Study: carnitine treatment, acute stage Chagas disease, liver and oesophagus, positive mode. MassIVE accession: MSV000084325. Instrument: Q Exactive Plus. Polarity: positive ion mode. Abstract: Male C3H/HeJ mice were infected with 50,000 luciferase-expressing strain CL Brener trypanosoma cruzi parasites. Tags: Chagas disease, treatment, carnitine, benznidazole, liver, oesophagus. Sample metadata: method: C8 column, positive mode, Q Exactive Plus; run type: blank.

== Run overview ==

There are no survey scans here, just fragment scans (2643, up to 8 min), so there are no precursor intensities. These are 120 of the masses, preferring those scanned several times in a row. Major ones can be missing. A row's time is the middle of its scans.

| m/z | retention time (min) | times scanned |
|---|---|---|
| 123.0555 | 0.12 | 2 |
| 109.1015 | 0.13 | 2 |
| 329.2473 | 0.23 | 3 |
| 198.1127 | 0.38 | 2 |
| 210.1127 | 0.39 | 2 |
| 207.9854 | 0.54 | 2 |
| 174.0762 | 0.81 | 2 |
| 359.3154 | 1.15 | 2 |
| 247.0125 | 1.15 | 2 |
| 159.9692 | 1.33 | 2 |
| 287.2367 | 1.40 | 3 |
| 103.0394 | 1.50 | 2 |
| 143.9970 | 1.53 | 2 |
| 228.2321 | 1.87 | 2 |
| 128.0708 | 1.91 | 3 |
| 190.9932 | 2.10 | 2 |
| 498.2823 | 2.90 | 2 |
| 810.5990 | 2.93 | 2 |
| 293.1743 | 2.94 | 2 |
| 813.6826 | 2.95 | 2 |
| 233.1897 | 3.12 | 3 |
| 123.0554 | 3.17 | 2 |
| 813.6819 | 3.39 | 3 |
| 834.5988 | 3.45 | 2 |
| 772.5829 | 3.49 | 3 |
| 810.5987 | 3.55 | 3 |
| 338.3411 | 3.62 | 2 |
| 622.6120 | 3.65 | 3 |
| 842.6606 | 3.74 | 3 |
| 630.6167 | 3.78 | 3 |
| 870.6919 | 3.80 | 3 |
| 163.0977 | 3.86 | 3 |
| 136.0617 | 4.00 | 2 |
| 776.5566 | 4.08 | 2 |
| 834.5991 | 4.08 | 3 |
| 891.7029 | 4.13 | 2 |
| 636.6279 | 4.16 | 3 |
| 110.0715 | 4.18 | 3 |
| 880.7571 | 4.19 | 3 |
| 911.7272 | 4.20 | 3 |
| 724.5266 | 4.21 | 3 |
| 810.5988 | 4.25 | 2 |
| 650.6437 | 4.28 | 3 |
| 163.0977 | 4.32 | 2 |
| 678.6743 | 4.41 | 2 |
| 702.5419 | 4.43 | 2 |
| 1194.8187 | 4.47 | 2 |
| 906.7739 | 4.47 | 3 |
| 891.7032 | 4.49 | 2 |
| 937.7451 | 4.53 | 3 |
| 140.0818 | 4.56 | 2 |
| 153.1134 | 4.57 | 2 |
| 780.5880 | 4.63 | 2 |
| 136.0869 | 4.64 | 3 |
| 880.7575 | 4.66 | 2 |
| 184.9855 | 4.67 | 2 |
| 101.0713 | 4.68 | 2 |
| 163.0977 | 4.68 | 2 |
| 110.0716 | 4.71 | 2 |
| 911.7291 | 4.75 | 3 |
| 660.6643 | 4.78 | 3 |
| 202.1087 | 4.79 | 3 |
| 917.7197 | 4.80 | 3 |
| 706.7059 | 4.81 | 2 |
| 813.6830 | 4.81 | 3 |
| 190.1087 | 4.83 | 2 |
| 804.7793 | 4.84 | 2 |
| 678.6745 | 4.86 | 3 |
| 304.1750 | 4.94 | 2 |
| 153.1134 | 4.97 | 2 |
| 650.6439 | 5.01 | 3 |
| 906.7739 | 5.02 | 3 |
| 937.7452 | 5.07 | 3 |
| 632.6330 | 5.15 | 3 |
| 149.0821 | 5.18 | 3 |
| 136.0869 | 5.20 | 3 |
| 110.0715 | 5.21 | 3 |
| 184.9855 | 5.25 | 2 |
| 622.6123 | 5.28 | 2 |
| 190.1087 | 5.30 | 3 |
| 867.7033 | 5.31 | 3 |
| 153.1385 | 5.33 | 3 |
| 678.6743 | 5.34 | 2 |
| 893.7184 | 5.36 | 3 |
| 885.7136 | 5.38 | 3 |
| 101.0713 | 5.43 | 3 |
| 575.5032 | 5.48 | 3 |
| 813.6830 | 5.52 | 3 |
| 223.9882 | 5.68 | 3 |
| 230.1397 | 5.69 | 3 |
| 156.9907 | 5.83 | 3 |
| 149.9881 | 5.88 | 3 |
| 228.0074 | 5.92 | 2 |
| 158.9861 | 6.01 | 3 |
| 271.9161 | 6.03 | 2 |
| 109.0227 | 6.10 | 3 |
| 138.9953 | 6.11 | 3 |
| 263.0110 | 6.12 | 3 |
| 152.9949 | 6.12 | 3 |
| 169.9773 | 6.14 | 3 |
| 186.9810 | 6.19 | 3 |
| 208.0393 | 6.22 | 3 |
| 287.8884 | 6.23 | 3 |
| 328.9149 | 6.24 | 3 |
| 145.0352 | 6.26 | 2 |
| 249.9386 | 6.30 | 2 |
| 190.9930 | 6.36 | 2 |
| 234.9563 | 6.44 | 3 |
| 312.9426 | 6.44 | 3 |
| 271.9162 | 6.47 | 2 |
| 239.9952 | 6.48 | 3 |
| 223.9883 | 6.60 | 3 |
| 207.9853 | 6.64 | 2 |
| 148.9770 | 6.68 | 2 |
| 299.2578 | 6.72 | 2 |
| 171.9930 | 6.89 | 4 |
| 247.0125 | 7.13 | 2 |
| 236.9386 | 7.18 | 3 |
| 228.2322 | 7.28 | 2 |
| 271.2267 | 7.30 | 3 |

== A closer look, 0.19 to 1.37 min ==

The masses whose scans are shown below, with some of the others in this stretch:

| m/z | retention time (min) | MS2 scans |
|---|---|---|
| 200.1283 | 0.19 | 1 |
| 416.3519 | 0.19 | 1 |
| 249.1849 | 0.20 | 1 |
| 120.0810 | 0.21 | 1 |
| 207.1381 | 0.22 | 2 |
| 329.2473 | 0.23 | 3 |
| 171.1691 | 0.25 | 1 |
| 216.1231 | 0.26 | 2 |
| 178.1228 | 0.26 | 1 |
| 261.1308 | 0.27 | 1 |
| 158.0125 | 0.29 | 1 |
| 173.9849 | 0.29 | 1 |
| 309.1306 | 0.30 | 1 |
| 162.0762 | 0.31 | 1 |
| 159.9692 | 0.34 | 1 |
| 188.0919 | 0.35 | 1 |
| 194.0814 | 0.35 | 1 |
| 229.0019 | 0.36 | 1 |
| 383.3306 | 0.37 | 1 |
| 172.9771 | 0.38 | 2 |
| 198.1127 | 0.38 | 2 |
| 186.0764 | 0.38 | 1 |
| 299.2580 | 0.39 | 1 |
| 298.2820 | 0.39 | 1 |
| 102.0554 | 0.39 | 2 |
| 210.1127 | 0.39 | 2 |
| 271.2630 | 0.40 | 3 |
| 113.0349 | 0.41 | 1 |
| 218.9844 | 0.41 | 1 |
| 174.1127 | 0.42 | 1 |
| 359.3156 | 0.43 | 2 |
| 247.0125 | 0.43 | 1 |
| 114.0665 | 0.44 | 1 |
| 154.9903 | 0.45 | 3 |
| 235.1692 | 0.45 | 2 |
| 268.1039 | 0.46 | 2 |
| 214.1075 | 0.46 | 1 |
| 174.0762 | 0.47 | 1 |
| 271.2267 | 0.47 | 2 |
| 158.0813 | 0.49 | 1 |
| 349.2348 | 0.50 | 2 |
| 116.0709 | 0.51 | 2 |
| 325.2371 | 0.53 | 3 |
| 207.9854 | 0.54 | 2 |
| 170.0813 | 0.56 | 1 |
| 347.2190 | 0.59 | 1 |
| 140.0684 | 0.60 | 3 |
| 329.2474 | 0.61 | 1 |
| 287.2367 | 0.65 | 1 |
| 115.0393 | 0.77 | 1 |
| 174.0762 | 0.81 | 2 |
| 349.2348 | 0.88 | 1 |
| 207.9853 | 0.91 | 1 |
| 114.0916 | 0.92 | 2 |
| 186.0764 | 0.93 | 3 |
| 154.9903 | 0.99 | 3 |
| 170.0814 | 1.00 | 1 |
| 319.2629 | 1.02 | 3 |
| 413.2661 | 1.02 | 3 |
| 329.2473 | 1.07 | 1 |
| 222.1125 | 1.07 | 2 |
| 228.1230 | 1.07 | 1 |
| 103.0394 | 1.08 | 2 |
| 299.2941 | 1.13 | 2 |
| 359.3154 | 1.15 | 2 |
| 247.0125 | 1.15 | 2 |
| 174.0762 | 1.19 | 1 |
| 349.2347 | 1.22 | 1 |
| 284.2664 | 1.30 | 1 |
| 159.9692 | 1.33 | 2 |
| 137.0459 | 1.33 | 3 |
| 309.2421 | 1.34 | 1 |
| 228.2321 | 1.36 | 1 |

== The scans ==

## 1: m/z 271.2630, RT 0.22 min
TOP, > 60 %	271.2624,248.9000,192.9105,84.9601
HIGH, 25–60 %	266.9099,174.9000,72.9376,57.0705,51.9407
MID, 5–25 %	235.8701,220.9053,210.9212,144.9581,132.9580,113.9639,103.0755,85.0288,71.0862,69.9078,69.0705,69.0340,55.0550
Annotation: Ion C17H35O2+, likely [M+H]+ of C17H34O2; structure open. Some main peaks are unassigned, so the spectrum may be mixed.

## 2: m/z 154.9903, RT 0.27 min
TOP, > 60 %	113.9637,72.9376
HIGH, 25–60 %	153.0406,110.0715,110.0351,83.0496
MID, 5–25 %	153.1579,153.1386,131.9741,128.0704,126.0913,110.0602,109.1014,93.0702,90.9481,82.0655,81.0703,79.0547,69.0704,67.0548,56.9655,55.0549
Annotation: Probably not a sample metabolite as such: iron adduct ion, FeC4H7N2O+.

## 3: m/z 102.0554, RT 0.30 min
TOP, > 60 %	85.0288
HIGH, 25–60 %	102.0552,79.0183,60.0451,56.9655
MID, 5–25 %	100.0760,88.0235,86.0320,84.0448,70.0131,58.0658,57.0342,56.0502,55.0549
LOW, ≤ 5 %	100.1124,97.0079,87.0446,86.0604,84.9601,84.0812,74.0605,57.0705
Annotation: Ion C4H8NO2+, likely [M+H]+ of C4H7NO2; structure open.
Chance of each structure for C4H7NO2 [M+H]+:
- Acetoacetamide, CC(=O)CC(N)=O 0.24
- something else 0.76
Peak formulas, by exact mass:
- m/z 102.0552 precursor
- m/z 85.0288 C4H5O2+ loss of NH3
- m/z 84.0448 C4H6NO+ loss of H2O
- m/z 60.0451 C2H6NO+ loss of C2H2O
- m/z 58.0658 C3H8N+ loss of CO2
- m/z 57.0342 C3H5O+ loss of CH3NO
- m/z 56.0502 C3H6N+ loss of CH2O2

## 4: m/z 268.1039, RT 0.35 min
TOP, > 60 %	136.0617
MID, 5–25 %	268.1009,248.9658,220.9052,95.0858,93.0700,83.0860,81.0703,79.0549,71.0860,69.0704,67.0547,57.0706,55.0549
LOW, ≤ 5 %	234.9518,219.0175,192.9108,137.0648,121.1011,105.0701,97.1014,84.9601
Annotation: Likely Adenosine, Nc1ncnc2c1ncn2C1OC(CO)C(O)C1O or a close isomer (C10H13N5O4, [M+H]+).
Chance of each structure for C10H13N5O4 [M+H]+:
- Adenosine, Nc1ncnc2c1ncn2C1OC(CO)C(O)C1O 0.46
- something else 0.54
Peak formulas, by exact mass:
- m/z 136.0617 C5H6N5+
- m/z 97.1014 C7H13+
- m/z 95.0858 C7H11+
- m/z 93.0700 C7H9+
- m/z 83.0860 C6H11+
- m/z 81.0703 C6H9+
- m/z 79.0549 C6H7+
- m/z 71.0860 C5H11+
- m/z 69.0704 C5H9+
- m/z 67.0547 C5H7+
- m/z 57.0706 C4H9+
- m/z 55.0549 C4H7+

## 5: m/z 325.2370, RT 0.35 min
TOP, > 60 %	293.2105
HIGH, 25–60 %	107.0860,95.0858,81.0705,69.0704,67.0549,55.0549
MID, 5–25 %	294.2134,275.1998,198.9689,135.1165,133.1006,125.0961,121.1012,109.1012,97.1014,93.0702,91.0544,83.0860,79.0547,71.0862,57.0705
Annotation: Tentatively the lipid FA 18:3;O2 methyl ester (C19H32O4, [M+H]+).
Peak formulas, by exact mass:
- m/z 293.2105 C18H29O3+ loss of CH4O
- m/z 135.1165 C10H15+
- m/z 133.1006 C10H13+
- m/z 125.0961 C8H13O+
- m/z 121.1012 C9H13+
- m/z 109.1012 C8H13+
- m/z 107.0860 C8H11+
- m/z 97.1014 C7H13+
- m/z 95.0858 C7H11+
- m/z 93.0702 C7H9+
- m/z 91.0544 C7H7+
- m/z 83.0860 C6H11+
- m/z 81.0705 C6H9+
- m/z 79.0547 C6H7+
- m/z 71.0862 C5H11+
- m/z 69.0704 C5H9+
- m/z 67.0549 C5H7+
- m/z 57.0705 C4H9+
- m/z 55.0549 C4H7+

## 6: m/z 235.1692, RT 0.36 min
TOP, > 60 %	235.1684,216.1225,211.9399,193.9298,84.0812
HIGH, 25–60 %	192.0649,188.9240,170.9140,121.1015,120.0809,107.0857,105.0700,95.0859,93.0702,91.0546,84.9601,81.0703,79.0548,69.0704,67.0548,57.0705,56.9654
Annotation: Small ions: 121.1015 C9H13+, 107.0857 C8H11+, 105.0700 C8H9+, 95.0859 C7H11+, 93.0702 C7H9+, 91.0546 C7H7+, 84.0812 C5H10N+, 81.0703 C6H9+, 79.0548 C6H7+, 69.0704 C5H9+, 67.0548 C5H7+, 57.0705 C4H9+. Formula: undetermined. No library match.

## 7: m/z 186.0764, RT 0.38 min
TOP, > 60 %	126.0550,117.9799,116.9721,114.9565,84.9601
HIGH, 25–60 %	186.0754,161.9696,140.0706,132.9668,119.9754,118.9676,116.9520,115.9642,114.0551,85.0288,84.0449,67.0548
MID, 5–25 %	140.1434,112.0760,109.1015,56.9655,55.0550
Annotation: Ion formula probably C8H12NO4+. A better scan would help confirm this. Some main peaks are unassigned, so the spectrum may be mixed.

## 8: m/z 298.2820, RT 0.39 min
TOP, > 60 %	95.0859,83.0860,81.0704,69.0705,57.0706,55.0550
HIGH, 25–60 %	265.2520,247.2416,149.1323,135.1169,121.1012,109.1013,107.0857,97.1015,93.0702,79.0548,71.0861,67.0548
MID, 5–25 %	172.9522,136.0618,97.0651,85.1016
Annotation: Ion formula probably C19H37O2+. What was isolated is the M+1 isotope of that ion.

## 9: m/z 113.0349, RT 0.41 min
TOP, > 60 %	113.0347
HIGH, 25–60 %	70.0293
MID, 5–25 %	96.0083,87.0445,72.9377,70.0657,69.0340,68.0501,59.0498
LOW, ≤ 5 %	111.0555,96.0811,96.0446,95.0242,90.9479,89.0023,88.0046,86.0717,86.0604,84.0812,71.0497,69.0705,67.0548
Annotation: [M+H]+ of C4H4N2O2; best candidate, uncertain: Uracil, O=c1cc[nH]c(=O)[nH]1.

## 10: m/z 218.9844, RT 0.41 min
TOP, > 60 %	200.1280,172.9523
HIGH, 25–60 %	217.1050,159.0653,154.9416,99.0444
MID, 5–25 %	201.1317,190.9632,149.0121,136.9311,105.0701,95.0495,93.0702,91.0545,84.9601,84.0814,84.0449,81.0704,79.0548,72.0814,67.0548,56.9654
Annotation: Reads as inorganic or metal-containing ion. A better scan would help confirm this.

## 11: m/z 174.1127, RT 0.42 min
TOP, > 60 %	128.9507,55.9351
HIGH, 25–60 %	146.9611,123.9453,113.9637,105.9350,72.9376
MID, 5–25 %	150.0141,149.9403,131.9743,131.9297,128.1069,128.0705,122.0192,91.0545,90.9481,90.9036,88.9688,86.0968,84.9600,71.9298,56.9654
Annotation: Ion formula probably C8H16NO3+. A better scan would help confirm this. Some main peaks are unassigned, so the spectrum may be mixed.

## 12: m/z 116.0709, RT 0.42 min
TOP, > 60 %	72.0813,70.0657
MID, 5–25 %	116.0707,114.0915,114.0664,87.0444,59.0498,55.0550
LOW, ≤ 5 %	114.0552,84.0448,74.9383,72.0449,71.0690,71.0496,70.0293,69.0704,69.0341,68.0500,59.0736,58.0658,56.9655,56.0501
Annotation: [M+H]+ of C5H9NO2; best candidate, uncertain: Proline, O=C(O)C1CCCN1. Class: Carboxylic acids and derivatives.
Chance of each structure for C5H9NO2 [M+H]+:
- Proline, O=C(O)C1CCCN1 0.68
- 2-imino-3-methylbutanoic acid, CC(C)C(=N)C(=O)O 0.04
- 2-(prop-1-enylamino)acetic acid, CC=CNCC(=O)O 0.03
- something else 0.25
Peak formulas, by exact mass:
- m/z 116.0707 precursor
- m/z 87.0444 C4H7O2+ loss of CH3N
- m/z 72.0813 C4H10N+ loss of CO2
- m/z 70.0657 C4H8N+ loss of CH2O2
- m/z 59.0498 C3H7O+ loss of C2H3NO
- m/z 55.0550 C4H7+ loss of CH3NO2

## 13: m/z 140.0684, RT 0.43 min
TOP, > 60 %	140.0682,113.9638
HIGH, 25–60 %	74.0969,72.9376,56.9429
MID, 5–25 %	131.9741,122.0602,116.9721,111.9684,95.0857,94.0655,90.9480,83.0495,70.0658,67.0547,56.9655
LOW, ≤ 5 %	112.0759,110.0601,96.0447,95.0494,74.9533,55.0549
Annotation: Reads as inorganic or metal-containing ion. A better scan would help confirm this.

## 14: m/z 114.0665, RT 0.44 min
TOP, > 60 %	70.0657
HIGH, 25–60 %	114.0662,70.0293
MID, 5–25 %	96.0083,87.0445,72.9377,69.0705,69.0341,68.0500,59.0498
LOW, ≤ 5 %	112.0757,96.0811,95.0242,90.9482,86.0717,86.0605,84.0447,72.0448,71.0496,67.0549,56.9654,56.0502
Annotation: Ion formula probably C4H8N3O+.

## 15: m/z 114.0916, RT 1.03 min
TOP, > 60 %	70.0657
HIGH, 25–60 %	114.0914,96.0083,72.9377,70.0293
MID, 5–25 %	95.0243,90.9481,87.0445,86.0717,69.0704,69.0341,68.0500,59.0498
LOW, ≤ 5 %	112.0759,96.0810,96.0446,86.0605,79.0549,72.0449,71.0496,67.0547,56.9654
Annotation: Ion C6H12NO+, likely [M+H]+ of C6H11NO; structure open.
Chance of each structure:
- Aminocaproic acid, NCCCCCC(=O)O as [M+H-H2O]+ 0.07
- 2,4,5-trimethyl-2,5-dihydro-1,3-oxazole, CC1=NC(C)OC1C as [M+H]+ 0.04
- 2-[[(1E)-buta-1,3-dienyl]amino]ethanol, C=CC=CNCCO as [M+H]+ 0.03
- something else 0.86
Peak formulas, by exact mass:
- m/z 114.0914 precursor
- m/z 86.0605 C4H8NO+ loss of C2H4
- m/z 70.0657 C4H8N+ loss of C2H4O
- m/z 70.0293 C3H4NO+ loss of C3H8
- m/z 69.0704 C5H9+ loss of CH3NO
- m/z 69.0341 C4H5O+ loss of C2H7N
- m/z 68.0500 C4H6N+ loss of C2H6O
- m/z 67.0547 C5H7+ loss of CH5NO
- m/z 59.0498 C3H7O+ loss of C3H5N

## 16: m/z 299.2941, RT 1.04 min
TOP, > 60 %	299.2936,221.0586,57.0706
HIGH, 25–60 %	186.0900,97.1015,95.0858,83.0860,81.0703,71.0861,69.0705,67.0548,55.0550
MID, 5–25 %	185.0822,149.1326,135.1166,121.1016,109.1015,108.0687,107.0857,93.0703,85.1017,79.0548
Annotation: Ion C19H39O2+, likely [M+H]+ of C19H38O2; structure open.
Chance of each structure for C19H38O2 [M+H]+:
- FA 19:0, CCCCCCCCCCCCCCCCCCC(=O)O 0.28
- pristanate, CC(C)CCCC(C)CCCC(C)CCCC(C)C(=O)O 0.12
- Methyl stearate, CCCCCCCCCCCCCCCCCC(=O)OC 0.07
- something else 0.53
Peak formulas, by exact mass:
- m/z 299.2936 precursor
- m/z 149.1326 C11H17+
- m/z 135.1166 C10H15+
- m/z 121.1016 C9H13+
- m/z 109.1015 C8H13+
- m/z 107.0857 C8H11+
- m/z 97.1015 C7H13+
- m/z 95.0858 C7H11+
- m/z 93.0703 C7H9+
- m/z 85.1017 C6H13+
- m/z 83.0860 C6H11+
- m/z 81.0703 C6H9+
- m/z 79.0548 C6H7+
- m/z 71.0861 C5H11+
- m/z 69.0705 C5H9+
- m/z 67.0548 C5H7+
- m/z 57.0706 C4H9+
- m/z 55.0550 C4H7+

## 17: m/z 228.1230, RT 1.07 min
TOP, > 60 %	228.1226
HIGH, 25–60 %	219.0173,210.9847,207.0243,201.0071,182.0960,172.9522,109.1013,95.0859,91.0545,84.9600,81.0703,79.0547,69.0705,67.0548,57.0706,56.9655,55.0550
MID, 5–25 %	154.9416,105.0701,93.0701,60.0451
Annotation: Ion formula probably C11H18NO4+.
Peak formulas, by exact mass:
- m/z 228.1226 precursor
- m/z 109.1013 C8H13+
- m/z 105.0701 C8H9+
- m/z 95.0859 C7H11+
- m/z 93.0701 C7H9+
- m/z 91.0545 C7H7+
- m/z 81.0703 C6H9+
- m/z 79.0547 C6H7+
- m/z 69.0705 C5H9+
- m/z 67.0548 C5H7+
- m/z 60.0451 C2H6NO+
- m/z 57.0706 C4H9+
- m/z 55.0550 C4H7+

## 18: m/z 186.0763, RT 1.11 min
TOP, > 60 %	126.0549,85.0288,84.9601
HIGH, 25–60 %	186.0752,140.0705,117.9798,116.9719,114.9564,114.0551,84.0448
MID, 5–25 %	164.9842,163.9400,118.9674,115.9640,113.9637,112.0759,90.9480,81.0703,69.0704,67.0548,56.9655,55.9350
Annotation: Ion formula probably C8H12NO4+. Some main peaks are unassigned, so the spectrum may be mixed.

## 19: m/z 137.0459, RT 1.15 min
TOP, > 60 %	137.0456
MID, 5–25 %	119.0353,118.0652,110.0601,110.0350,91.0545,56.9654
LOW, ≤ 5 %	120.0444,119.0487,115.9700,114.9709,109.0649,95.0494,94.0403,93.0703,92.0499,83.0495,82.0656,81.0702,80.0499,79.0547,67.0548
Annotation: Ion C5H5N4O+, likely [M+H]+ of C5H4N4O; structure open.

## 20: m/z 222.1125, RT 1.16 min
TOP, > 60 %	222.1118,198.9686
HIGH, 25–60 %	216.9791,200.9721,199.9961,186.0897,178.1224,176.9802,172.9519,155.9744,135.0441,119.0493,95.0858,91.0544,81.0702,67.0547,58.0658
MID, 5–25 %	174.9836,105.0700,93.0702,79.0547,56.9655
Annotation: Ion C12H16NO3+, likely [M+H]+ of C12H15NO3; structure open. A better scan would help confirm this.
Chance of each structure for C12H15NO3 [M+H]+:
- 3-phenyl-2-(propanoylamino)propanoic acid, CCC(=O)NC(Cc1ccccc1)C(=O)O 0.22
- something else 0.78
Peak formulas, by exact mass:
- m/z 222.1118 precursor
- m/z 178.1224 C11H16NO+ loss of CO2
- m/z 135.0441 C8H7O2+ loss of C4H9NO
- m/z 119.0493 C8H7O+
- m/z 105.0700 C8H9+
- m/z 95.0858 C7H11+
- m/z 93.0702 C7H9+
- m/z 91.0544 C7H7+
- m/z 81.0702 C6H9+
- m/z 79.0547 C6H7+
- m/z 67.0547 C5H7+
- m/z 58.0658 C3H8N+

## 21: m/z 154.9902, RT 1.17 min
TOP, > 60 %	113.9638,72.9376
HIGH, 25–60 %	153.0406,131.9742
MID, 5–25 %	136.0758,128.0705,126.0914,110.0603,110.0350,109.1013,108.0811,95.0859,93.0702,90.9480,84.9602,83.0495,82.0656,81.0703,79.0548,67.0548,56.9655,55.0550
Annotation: Probably not a sample metabolite as such: iron adduct ion, FeC4H7N2O+.

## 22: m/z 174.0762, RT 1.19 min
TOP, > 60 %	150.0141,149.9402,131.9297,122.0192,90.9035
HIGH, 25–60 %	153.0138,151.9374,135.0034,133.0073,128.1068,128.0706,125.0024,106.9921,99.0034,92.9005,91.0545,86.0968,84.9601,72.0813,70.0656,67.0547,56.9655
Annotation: Ion formula C7H12NO4+; adduct and structure open. A better scan would help confirm this. Some main peaks are unassigned, so the spectrum may be mixed.

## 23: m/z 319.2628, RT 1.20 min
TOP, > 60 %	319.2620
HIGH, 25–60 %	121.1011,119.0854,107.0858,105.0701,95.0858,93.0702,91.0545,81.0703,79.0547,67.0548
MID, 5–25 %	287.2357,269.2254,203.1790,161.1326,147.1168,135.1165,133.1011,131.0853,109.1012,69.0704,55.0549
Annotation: Tentatively the lipid FA 20:3;O methyl ester (C21H36O3, [M+H-H2O]+).
Peak formulas, by exact mass:
- m/z 319.2620 precursor
- m/z 203.1790 C15H23+
- m/z 161.1326 C12H17+
- m/z 147.1168 C11H15+
- m/z 135.1165 C10H15+
- m/z 133.1011 C10H13+
- m/z 131.0853 C10H11+
- m/z 121.1011 C9H13+
- m/z 119.0854 C9H11+
- m/z 109.1012 C8H13+
- m/z 107.0858 C8H11+
- m/z 105.0701 C8H9+
- m/z 95.0858 C7H11+
- m/z 93.0702 C7H9+
- m/z 91.0545 C7H7+
- m/z 81.0703 C6H9+
- m/z 79.0547 C6H7+
- m/z 69.0704 C5H9+
- m/z 67.0548 C5H7+
- m/z 55.0549 C4H7+

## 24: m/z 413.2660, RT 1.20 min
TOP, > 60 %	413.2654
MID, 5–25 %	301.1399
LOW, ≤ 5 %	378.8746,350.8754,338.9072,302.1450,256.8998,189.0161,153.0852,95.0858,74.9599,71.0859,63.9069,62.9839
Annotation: Ion formula C24H38NaO4+; adduct and structure open.

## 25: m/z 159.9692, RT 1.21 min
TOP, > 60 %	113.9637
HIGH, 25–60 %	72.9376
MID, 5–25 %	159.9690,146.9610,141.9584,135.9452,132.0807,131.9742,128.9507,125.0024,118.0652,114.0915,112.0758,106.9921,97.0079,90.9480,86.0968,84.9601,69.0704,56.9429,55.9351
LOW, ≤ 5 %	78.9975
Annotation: Reads as inorganic or metal-containing ion.

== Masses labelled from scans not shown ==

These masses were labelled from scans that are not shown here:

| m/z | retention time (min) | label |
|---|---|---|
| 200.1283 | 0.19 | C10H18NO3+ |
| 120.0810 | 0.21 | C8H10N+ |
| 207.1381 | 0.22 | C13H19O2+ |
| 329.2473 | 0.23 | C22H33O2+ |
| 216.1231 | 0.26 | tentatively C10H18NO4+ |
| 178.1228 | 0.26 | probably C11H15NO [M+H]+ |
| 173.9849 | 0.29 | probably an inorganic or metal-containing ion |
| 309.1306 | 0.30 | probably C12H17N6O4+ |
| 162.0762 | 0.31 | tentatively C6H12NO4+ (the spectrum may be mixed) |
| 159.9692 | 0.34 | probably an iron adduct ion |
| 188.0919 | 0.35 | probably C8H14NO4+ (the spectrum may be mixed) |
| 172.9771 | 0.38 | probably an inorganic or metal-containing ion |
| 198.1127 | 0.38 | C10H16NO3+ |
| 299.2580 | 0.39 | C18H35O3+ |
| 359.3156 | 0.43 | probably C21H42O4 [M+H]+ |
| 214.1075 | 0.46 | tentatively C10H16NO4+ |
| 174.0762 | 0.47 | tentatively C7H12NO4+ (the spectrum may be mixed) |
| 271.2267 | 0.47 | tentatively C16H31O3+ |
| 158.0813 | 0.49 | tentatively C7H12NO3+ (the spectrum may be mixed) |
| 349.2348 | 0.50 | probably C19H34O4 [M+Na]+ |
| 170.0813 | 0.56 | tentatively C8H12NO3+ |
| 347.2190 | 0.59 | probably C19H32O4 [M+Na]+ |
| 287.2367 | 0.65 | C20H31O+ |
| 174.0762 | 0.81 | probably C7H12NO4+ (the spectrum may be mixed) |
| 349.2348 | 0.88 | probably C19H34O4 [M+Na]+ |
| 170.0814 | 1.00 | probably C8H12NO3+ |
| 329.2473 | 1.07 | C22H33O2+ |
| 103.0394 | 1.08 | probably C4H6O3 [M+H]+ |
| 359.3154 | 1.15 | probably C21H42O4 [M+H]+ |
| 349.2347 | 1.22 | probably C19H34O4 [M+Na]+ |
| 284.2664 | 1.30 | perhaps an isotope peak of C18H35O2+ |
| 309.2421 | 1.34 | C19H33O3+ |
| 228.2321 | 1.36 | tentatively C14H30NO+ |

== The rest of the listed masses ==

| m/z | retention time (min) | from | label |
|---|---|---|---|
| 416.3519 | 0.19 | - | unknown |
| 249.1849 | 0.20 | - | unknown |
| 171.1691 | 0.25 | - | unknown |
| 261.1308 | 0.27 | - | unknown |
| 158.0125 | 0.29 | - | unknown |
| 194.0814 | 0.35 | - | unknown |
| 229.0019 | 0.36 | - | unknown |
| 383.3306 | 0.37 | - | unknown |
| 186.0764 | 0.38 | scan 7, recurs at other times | tentatively C8H12NO4+ (the spectrum may be mixed) (perhaps background, or a peak's tail) |
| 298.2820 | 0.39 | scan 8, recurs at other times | perhaps an isotope peak of C19H37O2+ (perhaps background, or a peak's tail) |
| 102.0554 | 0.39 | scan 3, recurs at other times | probably C4H7NO2 [M+H]+ (perhaps background, or a peak's tail) |
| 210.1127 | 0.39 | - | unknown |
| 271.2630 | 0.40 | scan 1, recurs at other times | probably C17H34O2 [M+H]+ (the spectrum may be mixed) (perhaps background, or a peak's tail) |
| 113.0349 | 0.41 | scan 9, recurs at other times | tentatively Uracil, C4H4N2O2 [M+H]+ (perhaps background, or a peak's tail) |
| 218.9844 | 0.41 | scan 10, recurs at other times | probably an inorganic or metal-containing ion (perhaps background, or a peak's tail) |
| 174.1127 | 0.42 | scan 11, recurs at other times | tentatively C8H16NO3+ (the spectrum may be mixed) (perhaps background, or a peak's tail) |
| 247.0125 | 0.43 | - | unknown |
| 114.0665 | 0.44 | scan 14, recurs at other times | tentatively C4H8N3O+ (perhaps background, or a peak's tail) |
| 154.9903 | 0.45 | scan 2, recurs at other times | probably an iron adduct ion (perhaps background, or a peak's tail) |
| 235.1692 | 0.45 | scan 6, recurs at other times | unknown (perhaps background, or a peak's tail) |
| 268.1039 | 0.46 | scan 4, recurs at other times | likely Adenosine or an isomer, C10H13N5O4 [M+H]+ (perhaps background, or a peak's tail) |
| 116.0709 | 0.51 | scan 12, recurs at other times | tentatively Proline, C5H9NO2 [M+H]+ (perhaps background, or a peak's tail) |
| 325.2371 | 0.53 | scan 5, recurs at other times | tentatively FA 18:3;O2 methyl ester, C19H32O4 [M+H]+ (perhaps background, or a peak's tail) |
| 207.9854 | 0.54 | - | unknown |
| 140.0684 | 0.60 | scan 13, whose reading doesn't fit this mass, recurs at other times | unknown (perhaps background, or a peak's tail) |
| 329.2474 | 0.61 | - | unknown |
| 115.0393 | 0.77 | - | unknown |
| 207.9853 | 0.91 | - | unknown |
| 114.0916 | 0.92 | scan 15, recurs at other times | probably C6H11NO [M+H]+ (perhaps background, or a peak's tail) |
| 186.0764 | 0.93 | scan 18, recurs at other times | tentatively C8H12NO4+ (the spectrum may be mixed) (perhaps background, or a peak's tail) |
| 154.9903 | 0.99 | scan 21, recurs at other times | probably an iron adduct ion (perhaps background, or a peak's tail) |
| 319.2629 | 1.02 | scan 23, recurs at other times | tentatively FA 20:3;O methyl ester, C21H36O3 [M+H-H2O]+ (perhaps background, or a peak's tail) |
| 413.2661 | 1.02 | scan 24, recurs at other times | probably C24H38NaO4+ (perhaps background, or a peak's tail) |
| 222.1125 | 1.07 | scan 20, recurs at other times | probably C12H15NO3 [M+H]+ (perhaps background, or a peak's tail) |
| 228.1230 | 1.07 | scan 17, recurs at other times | tentatively C11H18NO4+ (perhaps background, or a peak's tail) |
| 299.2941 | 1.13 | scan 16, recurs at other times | probably C19H38O2 [M+H]+ (perhaps background, or a peak's tail) |
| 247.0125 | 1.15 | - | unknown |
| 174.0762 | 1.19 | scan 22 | probably C7H12NO4+ (the spectrum may be mixed) |
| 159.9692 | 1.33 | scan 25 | probably an inorganic or metal-containing ion |
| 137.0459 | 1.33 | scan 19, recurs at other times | probably C5H4N4O [M+H]+ (perhaps background, or a peak's tail) |